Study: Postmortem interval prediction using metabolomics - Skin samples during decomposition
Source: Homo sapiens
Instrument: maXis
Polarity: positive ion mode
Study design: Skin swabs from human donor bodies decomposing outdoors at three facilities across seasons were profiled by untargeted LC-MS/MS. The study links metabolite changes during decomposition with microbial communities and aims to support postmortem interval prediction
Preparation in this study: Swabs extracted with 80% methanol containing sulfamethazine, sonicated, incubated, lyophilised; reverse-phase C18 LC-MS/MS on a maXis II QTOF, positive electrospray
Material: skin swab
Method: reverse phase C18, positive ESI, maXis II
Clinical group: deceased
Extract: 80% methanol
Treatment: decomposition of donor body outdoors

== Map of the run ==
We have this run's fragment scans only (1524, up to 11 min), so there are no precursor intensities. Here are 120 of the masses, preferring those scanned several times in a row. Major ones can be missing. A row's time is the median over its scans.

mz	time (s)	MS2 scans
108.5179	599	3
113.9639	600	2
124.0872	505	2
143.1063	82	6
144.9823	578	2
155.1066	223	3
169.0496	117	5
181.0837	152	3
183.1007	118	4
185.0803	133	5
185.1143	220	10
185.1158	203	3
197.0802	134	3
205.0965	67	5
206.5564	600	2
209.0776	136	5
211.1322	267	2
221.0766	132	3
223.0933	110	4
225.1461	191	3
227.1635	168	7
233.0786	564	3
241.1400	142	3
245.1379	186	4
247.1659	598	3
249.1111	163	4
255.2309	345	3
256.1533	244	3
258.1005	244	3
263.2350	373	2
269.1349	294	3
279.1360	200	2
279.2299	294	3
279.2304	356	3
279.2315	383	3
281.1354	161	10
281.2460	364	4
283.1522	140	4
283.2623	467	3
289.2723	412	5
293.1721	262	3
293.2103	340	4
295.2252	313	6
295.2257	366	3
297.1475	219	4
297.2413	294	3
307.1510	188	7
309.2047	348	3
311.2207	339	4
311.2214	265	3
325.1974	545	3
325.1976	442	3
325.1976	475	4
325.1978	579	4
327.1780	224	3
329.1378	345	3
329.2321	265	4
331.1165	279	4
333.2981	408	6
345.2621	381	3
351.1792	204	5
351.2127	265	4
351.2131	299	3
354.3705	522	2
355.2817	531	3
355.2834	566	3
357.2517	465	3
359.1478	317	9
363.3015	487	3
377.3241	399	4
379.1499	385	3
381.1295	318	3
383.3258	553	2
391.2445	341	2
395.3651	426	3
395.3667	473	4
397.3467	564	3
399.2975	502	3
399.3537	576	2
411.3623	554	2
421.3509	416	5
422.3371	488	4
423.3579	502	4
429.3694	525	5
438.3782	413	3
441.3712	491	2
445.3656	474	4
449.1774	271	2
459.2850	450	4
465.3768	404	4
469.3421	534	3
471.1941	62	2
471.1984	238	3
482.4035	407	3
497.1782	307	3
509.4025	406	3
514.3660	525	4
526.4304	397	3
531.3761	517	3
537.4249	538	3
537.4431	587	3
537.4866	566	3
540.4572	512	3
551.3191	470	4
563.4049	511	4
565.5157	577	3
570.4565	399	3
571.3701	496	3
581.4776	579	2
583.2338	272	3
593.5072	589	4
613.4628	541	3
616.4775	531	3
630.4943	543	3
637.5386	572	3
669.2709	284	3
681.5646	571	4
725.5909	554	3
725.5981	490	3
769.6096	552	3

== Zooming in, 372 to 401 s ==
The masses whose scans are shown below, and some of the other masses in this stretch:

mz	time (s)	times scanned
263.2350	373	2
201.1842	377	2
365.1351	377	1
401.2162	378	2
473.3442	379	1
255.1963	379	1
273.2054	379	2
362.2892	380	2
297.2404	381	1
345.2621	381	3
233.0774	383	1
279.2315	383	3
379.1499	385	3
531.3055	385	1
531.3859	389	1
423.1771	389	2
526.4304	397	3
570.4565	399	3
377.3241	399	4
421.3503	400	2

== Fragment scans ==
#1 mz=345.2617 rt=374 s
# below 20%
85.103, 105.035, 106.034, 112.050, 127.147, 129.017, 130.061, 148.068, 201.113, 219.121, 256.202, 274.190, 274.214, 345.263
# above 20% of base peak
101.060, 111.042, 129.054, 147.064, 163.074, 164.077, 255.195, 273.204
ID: [M+H]+ of C19H36O5; a weak lead is 1-O-decyl 6-O-(2-methoxyethyl) hexanedioate, CCCCCCCCCCOC(=O)CCCCC(=O)OCCOC or something close to it. Estimated probability 0.51.
Peak assignments:
345.263 = precursor
273.204 = C15H29O4+ (loss of C4H8O)
255.195 = C15H27O3+ (loss of C4H10O2)
201.113 = C10H17O4+
163.074 = C10H11O2+
147.064 = C6H11O4+
129.054 = C6H9O3+
127.147 = C9H19+
111.042 = C6H7O2+
105.035 = C7H5O+
101.060 = C5H9O2+

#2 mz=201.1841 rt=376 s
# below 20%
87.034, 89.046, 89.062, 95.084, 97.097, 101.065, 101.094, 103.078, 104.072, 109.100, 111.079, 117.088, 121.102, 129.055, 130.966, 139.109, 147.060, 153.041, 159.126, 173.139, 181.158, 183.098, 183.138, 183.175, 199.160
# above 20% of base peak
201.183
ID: Tentative composition C12H25O2+.

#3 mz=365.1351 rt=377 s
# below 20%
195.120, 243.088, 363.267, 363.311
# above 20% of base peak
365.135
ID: Ion formula C20H22NaO5+; adduct and structure open. Another ion of the same compound would help confirm this.

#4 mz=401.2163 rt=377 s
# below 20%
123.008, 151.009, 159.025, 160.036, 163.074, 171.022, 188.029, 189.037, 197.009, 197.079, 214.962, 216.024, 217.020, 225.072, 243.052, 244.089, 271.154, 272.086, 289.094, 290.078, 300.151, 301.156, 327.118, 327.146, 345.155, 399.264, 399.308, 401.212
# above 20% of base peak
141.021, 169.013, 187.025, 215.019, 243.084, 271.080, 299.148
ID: Likely formula C20H32O8 ([M+H]+, ion C20H33O8+). Estimated probability 0.98.
Peak assignments:
327.146 = C16H23O7+ (loss of C4H10O)
299.148 = C15H23O6+
271.080 = C12H15O7+
243.084 = C11H15O6+
215.019 = C8H7O7+
197.009 = C8H5O6+
187.025 = C7H7O6+
169.013 = C7H5O5+

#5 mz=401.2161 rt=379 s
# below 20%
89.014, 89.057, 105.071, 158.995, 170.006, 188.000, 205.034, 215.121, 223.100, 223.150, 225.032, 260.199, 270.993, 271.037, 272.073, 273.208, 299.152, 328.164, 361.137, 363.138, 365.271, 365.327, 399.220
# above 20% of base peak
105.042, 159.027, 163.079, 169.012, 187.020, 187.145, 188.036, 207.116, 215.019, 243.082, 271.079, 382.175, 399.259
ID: Tentative composition C20H33O8+. A better scan would help confirm this. Some main peaks are unassigned, so the spectrum may be mixed.

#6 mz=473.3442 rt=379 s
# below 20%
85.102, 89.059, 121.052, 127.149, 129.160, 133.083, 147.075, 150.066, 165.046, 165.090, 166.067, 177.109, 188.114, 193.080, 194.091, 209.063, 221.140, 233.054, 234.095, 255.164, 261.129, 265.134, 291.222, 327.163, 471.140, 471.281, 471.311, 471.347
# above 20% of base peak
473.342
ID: Tentative composition C26H49O7+. A better scan would help confirm this.

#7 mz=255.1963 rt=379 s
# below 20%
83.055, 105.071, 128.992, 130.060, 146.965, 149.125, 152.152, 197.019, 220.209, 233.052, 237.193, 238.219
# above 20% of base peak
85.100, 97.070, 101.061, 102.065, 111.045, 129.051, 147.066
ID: Low-mass fragments fit 85.100 C6H13+.

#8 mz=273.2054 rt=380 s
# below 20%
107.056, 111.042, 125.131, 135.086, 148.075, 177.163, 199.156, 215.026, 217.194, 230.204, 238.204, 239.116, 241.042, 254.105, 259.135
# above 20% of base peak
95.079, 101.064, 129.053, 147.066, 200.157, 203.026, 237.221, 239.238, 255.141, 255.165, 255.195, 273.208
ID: Likely formula C15H28O4 ([M+H]+, ion C15H29O4+).

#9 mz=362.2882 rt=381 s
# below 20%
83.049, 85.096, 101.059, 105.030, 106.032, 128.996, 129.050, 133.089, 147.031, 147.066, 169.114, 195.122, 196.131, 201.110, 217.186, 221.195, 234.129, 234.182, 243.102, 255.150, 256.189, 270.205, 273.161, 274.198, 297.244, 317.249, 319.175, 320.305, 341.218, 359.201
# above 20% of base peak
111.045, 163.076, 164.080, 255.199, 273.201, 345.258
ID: Comes out with scan 1, and the two masses fit one molecule, C19H36O5, as [M+H]+ there and [M+NH4]+ here. So this ion is probably C19H40NO5+.

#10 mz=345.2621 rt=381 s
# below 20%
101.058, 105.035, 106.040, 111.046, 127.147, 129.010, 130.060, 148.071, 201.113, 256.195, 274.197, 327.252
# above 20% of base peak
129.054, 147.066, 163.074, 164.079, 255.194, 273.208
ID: Ion formula C19H37O5+; adduct and structure open. Estimated probability 1.00.
Peak assignments:
327.252 = C19H35O4+ (loss of H2O)
273.208 = C15H29O4+ (loss of C4H8O)
255.194 = C15H27O3+ (loss of C4H10O2)
201.113 = C10H17O4+
163.074 = C10H11O2+
147.066 = C6H11O4+
129.054 = C6H9O3+
111.046 = C6H7O2+
105.035 = C7H5O+
101.058 = C5H9O2+

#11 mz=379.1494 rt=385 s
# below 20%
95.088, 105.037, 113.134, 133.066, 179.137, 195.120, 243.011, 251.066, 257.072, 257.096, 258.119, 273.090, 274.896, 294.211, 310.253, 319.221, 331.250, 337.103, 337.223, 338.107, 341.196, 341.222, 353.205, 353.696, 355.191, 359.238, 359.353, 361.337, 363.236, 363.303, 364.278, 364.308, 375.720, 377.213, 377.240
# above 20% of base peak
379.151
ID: Tentative composition C21H24NaO5+. Another ion of the same compound would help confirm this.

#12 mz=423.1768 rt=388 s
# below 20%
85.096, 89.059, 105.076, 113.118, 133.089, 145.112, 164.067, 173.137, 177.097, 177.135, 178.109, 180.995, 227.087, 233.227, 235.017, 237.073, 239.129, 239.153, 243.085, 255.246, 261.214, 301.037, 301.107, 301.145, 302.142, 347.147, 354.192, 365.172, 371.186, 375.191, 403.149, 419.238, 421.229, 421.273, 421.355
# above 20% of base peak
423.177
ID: Ion formula C23H28NaO6+; adduct and structure open. A better scan would help confirm this.

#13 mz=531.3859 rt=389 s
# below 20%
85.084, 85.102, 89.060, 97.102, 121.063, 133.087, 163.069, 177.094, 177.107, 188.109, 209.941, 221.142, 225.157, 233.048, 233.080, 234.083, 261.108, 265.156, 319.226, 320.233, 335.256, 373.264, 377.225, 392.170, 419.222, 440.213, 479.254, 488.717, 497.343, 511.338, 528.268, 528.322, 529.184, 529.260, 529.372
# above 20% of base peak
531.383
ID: Tentative composition C27H56NaO8+. Another ion of the same compound would help confirm this.

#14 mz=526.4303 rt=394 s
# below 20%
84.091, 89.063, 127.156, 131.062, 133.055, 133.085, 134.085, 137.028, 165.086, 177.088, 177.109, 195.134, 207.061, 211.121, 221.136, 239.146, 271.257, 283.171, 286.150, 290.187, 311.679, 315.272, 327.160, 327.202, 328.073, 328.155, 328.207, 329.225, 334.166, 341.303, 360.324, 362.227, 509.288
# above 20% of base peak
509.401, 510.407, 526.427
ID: Likely formula C27H56O8 ([M+NH4]+, ion C27H60NO8+). A better scan would help confirm this. Estimated probability 0.85.
Peak assignments:
526.427 = precursor
509.401 = C27H57O8+ (loss of NH3)
327.202 = C14H31O8+
Ranked candidates for C27H56O8 [M+NH4]+:
18% CCCCCCCCCCCCCOCCOCCOCCOCCOCCOCCOCCO
13% CC(C)CCCCCCCCCCOCCOCCOCCOCCOCCOCCOCCO
69% other

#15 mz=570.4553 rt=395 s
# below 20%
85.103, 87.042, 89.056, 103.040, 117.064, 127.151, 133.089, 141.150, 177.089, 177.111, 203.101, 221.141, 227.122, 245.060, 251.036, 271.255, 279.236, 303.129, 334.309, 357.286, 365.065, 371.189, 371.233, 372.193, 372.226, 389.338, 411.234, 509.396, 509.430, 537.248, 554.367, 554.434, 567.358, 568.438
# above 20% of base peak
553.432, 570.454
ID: Tentative composition C29H64NO9+. Another ion of the same compound would help confirm this. Estimated probability 0.75.
Peak assignments:
570.454 = precursor
553.432 = C29H61O9+ (loss of NH3)
372.226 = C15H34NO9+
177.111 = C8H17O4+
103.040 = C4H7O3+
85.103 = C6H13+

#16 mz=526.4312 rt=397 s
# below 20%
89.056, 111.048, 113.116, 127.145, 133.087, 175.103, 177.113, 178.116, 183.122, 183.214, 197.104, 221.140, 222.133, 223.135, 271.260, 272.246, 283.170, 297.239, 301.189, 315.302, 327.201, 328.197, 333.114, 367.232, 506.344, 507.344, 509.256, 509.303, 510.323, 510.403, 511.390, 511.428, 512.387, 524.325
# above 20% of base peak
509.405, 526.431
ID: Ion formula C27H60NO8+; adduct and structure open. Estimated probability 0.92.
Peak assignments:
526.431 = precursor
510.403 = C26H56NO8+ (loss of CH4)
509.405 = C27H57O8+ (loss of NH3)
327.201 = C14H31O8+

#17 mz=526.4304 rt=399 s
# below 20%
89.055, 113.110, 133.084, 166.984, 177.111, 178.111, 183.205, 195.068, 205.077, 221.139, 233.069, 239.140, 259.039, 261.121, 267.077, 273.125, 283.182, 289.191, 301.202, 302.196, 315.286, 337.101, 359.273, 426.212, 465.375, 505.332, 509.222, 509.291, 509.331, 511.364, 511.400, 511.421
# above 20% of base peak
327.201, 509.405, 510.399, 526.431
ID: Ion formula C27H60NO8+; adduct and structure open. Estimated probability 0.98. Likely class: Organooxygen compounds.
Peak assignments:
526.431 = precursor
510.399 = C26H56NO8+ (loss of CH4)
509.405 = C27H57O8+ (loss of NH3)
465.375 = C25H53O7+ (loss of C2H7NO)
327.201 = C14H31O8+

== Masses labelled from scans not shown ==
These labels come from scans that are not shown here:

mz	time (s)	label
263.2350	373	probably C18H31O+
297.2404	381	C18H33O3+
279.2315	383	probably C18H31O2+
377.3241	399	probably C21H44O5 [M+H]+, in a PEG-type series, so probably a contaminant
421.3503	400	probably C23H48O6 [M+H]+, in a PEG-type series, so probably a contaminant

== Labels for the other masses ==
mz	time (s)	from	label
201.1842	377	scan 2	tentatively C12H25O2+
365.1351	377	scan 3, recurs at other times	probably C20H22NaO5+ (perhaps background, or a peak's tail)
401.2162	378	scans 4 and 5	probably C20H32O8 [M+H]+
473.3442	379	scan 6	tentatively C26H49O7+
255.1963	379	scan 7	unlabelled
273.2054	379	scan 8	probably C15H28O4 [M+H]+
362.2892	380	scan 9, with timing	probably [M+NH4]+ of the molecule that gives 345.2621 (tentatively 1-O-decyl 6-O-(2-methoxyethyl) hexanedioate or an isomer), usually a lab contaminant
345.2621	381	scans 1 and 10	tentatively 1-O-decyl 6-O-(2-methoxyethyl) hexanedioate or an isomer, C19H36O5 [M+H]+, usually a lab contaminant
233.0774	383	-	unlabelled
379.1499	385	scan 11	tentatively C21H24NaO5+
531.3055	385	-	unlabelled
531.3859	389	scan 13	tentatively C27H56NaO8+
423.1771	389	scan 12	probably C23H28NaO6+
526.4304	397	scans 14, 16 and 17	probably C27H56O8 [M+NH4]+, in a PEG-type series, so probably a contaminant
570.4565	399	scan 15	tentatively C29H64NO9+, in a PEG-type series, so probably a contaminant

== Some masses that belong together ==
- At 381 s, 2 masses probably come from one molecule, tentatively 1-O-decyl 6-O-(2-methoxyethyl) hexanedioate or an isomer (C19H36O5), usually a lab contaminant: 345.2621 [M+H]+ and 362.2892 [M+NH4]+.